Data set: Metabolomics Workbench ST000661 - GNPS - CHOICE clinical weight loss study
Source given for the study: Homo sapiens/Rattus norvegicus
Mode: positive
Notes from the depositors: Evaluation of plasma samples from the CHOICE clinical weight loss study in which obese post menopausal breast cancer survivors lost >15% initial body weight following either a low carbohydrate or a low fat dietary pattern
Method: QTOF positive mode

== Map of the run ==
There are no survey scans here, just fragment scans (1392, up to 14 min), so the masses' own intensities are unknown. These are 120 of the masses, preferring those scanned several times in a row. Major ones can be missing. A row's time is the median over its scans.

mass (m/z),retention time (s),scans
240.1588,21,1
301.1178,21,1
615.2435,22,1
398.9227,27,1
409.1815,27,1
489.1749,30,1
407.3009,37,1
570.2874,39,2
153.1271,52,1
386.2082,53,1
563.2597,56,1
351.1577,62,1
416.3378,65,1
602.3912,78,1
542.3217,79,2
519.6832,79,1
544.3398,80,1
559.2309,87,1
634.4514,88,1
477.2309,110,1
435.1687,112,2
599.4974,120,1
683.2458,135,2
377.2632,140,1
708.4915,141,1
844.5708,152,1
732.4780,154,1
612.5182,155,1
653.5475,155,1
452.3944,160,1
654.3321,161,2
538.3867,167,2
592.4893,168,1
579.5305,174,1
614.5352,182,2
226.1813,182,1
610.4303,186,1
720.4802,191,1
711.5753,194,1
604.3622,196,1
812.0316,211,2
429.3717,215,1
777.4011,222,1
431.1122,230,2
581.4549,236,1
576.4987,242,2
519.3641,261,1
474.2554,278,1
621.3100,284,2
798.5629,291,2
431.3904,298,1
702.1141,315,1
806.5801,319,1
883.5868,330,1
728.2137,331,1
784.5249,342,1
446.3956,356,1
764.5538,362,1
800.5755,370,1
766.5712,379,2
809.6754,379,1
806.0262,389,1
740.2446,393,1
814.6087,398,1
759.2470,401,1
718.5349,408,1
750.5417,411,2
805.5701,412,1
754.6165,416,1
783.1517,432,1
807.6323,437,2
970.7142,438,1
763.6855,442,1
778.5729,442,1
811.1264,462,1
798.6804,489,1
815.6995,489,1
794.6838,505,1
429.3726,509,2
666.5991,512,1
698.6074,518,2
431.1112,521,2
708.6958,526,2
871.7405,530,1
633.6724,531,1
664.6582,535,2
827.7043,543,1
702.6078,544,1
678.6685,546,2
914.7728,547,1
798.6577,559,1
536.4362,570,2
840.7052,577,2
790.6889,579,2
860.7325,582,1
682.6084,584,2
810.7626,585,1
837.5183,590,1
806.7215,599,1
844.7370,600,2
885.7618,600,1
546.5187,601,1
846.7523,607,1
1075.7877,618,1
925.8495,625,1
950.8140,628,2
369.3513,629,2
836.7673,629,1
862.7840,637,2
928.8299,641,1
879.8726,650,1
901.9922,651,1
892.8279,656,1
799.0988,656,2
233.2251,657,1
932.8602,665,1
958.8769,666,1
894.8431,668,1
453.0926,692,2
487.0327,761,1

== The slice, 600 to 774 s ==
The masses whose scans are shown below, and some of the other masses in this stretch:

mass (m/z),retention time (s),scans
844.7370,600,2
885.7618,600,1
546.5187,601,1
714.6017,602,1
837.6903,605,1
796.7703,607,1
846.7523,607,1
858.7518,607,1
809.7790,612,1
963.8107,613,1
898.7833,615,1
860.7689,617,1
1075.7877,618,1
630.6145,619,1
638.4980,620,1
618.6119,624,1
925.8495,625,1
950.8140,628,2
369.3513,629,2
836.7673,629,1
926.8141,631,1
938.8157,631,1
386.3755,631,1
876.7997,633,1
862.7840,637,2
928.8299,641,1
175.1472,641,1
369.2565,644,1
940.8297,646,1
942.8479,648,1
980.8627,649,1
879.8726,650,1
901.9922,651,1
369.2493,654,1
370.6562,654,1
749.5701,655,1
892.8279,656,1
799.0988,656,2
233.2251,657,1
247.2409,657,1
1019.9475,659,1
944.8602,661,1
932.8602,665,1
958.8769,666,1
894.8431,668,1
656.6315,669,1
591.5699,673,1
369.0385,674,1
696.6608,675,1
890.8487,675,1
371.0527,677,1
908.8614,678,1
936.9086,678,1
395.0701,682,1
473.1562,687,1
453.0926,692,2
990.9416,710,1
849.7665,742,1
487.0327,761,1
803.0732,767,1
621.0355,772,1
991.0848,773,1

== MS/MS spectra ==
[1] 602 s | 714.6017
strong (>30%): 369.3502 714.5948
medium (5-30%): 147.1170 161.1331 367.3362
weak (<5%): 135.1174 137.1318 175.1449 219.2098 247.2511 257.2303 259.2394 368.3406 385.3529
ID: Fragments with one fitting formula: 161.1331 C12H17+, 147.1170 C11H15+. Formula: undetermined. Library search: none.

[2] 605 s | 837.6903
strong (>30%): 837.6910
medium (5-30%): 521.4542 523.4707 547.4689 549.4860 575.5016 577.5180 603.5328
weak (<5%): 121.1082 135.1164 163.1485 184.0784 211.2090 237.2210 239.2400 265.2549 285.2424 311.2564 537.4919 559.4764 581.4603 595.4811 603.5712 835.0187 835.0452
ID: Ion formula probably C52H94NaO6+.
Peaks: 837.6910 precursor; 547.4689 C33H64NaO4+; 237.2210 C16H29O+

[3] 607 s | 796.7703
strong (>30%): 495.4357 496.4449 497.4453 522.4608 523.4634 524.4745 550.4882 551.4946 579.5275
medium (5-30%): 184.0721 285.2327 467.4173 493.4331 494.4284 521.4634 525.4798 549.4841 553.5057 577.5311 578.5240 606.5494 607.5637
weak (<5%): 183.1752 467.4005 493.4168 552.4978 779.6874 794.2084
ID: Ion formula probably C50H102NO5+. A better scan would help confirm this.

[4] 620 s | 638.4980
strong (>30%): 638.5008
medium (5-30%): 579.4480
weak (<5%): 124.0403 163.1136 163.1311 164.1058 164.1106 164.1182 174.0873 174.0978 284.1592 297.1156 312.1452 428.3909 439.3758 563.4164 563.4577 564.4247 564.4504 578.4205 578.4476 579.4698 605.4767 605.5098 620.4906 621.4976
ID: Fragments with one fitting formula: 174.0873 C6H12N3O3+, 164.1182 C9H14N3+, 124.0403 C6H6NO2+. Formula: undetermined. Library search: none.

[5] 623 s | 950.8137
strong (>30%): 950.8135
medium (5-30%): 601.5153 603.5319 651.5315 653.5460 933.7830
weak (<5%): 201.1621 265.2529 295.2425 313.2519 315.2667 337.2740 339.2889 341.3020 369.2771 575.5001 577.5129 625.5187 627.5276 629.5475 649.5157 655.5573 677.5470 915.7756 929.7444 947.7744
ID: The ion is C61H108NO6+. A better scan would help confirm this.

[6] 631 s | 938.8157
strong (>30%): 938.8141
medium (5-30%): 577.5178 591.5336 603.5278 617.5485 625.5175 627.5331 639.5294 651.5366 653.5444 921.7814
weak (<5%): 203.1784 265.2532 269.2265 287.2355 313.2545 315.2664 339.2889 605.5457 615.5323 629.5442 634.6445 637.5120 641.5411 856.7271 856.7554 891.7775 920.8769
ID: The ion is C60H108NO6+.
Peaks: 938.8141 precursor; 891.7775 C59H103O5+; 856.7554 C58H98NO3+; 651.5366 C43H71O4+; 634.6445 C46H82+•; 627.5331 C41H71O4+; 625.5175 C41H69O4+; 617.5485 C40H73O4+; 615.5323 C40H71O4+; 591.5336 C38H71O4+; 577.5178 C37H69O4+; 339.2889 C21H39O3+; 313.2545 C22H33O+; 269.2265 C20H29+; 265.2532 C18H33O+

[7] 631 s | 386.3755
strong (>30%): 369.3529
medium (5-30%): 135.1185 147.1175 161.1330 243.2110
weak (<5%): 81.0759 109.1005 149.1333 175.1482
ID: The ion is C27H48N+. Likely class: Steroids and steroid derivatives.
Peaks: 369.3529 C27H45+; 243.2110 C18H27+; 161.1330 C12H17+; 147.1175 C11H15+

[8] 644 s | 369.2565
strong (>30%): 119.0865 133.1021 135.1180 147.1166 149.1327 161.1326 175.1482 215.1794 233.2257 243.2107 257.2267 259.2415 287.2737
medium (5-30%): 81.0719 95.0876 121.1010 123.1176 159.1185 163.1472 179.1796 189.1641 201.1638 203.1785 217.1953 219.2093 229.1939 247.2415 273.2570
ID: Fragments with one fitting formula: 161.1326 C12H17+, 149.1327 C11H17+, 147.1166 C11H15+, 133.1021 C10H13+, 123.1176 C9H15+, 121.1010 C9H13+, 119.0865 C9H11+. Formula: undetermined. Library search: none.

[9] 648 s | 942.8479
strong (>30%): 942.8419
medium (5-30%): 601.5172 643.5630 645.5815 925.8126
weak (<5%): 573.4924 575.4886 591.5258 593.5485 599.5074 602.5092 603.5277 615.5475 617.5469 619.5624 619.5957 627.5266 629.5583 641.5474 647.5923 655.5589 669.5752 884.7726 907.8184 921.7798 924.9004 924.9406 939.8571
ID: Level 4: C60H112NO6+.
Peaks: 942.8419 precursor; 884.7726 C56H102NO6+; 645.5815 C42H77O4+; 627.5266 C40H69NO4+•; 601.5172 C39H69O4+; 599.5074 C39H67O4+; 593.5485 C38H73O4+; 591.5258 C37H69NO4+•

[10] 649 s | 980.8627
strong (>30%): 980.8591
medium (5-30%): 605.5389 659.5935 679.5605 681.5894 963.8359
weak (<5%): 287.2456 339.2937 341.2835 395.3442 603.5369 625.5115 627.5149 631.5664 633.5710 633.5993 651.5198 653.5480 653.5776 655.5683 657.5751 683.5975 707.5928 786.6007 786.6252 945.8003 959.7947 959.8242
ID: The ion is C63H114NO6+.
Peaks: 980.8591 precursor; 963.8359 C63H111O6+; 683.5975 C45H79O4+; 655.5683 C43H75O4+; 653.5480 C43H73O4+; 651.5198 C42H69NO4+•; 633.5993 C45H77O+; 633.5710 C40H75NO4+•; 631.5664 C41H75O4+; 605.5389 C38H71NO4+•; 603.5369 C39H71O4+; 341.2835 C24H37O+; 339.2937 C24H37N+•

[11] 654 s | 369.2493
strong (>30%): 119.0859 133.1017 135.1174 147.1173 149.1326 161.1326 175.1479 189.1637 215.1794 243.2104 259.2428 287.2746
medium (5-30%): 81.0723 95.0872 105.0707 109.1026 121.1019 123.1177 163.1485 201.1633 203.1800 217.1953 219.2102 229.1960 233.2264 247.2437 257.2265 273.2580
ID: Fragments with one fitting formula: 163.1485 C12H19+, 161.1326 C12H17+, 149.1326 C11H17+, 147.1173 C11H15+, 135.1174 C10H15+, 133.1017 C10H13+, 123.1177 C9H15+, 121.1019 C9H13+, 119.0859 C9H11+, 105.0707 C8H9+. Formula: undetermined. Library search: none.

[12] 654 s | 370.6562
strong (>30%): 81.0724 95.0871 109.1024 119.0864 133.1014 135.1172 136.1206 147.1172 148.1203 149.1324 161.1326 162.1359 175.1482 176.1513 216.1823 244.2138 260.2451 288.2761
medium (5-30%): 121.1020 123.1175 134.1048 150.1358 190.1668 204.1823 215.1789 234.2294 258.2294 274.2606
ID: Fragments with one fitting formula: 161.1326 C12H17+, 149.1324 C11H17+, 147.1172 C11H15+, 135.1172 C10H15+, 133.1014 C10H13+, 123.1175 C9H15+, 121.1020 C9H13+, 119.0864 C9H11+. Formula: undetermined. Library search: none.

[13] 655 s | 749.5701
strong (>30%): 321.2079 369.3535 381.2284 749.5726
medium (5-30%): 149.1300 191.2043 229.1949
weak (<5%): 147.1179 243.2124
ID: Ranked ion formulas (unconfirmed): C48H77O6+, score 0.54. Top candidate: [M+H]+ of C48H76O6. Under C48H77O6+: fragments: 381.2284 C21H33O6+, 369.3535 C27H45+, 321.2079 C19H29O4+, 229.1949 C17H25+, 147.1179 C11H15+. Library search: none.

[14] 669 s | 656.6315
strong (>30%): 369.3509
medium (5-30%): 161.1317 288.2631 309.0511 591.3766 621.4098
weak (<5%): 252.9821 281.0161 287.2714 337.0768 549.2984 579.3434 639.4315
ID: Fragments are those of a cholesteryl ester. Mass fits CE 17:0, C44H78O2, as [M+NH4]+.
Peaks: 369.3509 C27H45+; 161.1317 C12H17+

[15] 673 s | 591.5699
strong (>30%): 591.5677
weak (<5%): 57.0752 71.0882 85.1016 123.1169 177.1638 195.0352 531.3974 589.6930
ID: Fragments with one fitting formula: 123.1169 C9H15+, 85.1016 C6H13+. Formula: undetermined. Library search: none.

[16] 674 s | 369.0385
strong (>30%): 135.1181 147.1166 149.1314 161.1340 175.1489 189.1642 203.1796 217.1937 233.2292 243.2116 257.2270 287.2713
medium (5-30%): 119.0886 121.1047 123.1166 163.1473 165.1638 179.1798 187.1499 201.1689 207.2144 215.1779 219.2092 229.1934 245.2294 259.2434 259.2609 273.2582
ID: Fragments with one fitting formula: 165.1638 C12H21+, 147.1166 C11H15+, 123.1166 C9H15+. Formula: undetermined. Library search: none.

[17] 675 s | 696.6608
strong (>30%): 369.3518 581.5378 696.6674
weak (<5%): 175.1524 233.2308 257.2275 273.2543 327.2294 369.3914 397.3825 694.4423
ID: cholesteryl ester; CE 20:1; C47H82O2; [M+NH4]+.
Peaks: 696.6674 precursor; 369.3518 C27H45+

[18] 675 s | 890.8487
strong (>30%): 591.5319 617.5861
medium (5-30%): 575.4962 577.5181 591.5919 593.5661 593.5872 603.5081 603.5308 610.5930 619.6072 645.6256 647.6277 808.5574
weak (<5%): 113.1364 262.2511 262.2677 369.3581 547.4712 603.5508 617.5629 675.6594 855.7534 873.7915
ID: The ion is C57H112NO5+. A better scan would help confirm this.

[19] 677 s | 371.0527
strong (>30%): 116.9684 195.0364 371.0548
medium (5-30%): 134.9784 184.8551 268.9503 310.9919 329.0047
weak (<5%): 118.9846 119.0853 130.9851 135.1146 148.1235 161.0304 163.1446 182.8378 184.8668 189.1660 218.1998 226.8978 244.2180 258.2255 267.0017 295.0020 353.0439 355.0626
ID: Reads as metal adduct ion.

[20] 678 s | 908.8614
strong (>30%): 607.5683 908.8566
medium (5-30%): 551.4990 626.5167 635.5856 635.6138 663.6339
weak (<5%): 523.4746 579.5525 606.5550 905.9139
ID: The ion is C57H114NO6+. A better scan would help confirm this.
Peaks: 908.8566 precursor; 607.5683 C39H75O4+; 523.4746 C33H63O4+

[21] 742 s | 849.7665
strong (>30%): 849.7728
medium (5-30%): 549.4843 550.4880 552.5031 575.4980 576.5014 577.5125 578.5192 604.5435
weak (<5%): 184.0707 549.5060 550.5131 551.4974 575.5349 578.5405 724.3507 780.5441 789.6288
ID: Ion formula probably C53H102NO6+. What was isolated is the M+1 isotope of that ion.

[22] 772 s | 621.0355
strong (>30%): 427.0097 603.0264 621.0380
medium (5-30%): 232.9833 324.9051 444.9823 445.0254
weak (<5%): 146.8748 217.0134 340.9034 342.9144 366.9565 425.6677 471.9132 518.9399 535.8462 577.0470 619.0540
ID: The ion is best explained as C18H19BrFN8O11+.
Peaks: 621.0380 precursor; 603.0264 C18H17BrFN8O10+

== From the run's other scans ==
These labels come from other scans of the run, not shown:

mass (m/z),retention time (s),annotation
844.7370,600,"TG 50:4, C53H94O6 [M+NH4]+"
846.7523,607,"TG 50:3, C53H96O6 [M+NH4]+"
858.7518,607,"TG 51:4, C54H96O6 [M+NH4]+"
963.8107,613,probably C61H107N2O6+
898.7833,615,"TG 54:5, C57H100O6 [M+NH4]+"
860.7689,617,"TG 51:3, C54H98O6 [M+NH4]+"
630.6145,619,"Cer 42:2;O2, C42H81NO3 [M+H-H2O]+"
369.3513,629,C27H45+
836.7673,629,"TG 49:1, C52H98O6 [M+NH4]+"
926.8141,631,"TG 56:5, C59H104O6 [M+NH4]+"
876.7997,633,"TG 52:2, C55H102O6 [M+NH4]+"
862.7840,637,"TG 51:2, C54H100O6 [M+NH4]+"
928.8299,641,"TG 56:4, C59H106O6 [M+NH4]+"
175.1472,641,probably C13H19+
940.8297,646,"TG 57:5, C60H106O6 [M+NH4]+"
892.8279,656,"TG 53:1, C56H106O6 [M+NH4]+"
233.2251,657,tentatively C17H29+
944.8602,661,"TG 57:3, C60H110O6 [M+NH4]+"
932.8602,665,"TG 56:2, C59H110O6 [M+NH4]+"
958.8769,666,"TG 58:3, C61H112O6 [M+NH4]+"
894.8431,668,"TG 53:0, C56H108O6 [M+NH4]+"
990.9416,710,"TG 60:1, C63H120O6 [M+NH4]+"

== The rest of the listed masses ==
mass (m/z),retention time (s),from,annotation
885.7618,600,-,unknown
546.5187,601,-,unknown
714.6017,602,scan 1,unknown
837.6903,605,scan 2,tentatively C52H94NaO6+
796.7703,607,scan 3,tentatively C50H102NO5+
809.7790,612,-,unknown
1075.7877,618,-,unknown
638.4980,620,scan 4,unknown
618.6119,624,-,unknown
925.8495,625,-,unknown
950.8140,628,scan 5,probably C61H108NO6+
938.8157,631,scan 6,C60H108NO6+
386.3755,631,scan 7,C27H48N+
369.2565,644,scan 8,unknown
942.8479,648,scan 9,C60H112NO6+
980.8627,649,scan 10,C63H114NO6+
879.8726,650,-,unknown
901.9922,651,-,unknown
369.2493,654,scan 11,unknown
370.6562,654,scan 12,unknown
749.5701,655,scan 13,unknown
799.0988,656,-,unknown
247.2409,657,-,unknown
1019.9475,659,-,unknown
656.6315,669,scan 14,"CE 17:0, C44H78O2 [M+NH4]+"
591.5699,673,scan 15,unknown
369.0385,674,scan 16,unknown
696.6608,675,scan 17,"CE 20:1, C47H82O2 [M+NH4]+"
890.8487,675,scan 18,probably C57H112NO5+
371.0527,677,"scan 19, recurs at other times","probably a metal adduct ion (perhaps background, or a peak's tail)"
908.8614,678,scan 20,probably C57H114NO6+
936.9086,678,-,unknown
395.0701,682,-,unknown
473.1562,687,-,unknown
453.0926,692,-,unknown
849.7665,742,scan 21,perhaps an isotope peak of C53H102NO6+
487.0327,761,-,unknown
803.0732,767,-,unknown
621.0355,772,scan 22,C18H19BrFN8O11+
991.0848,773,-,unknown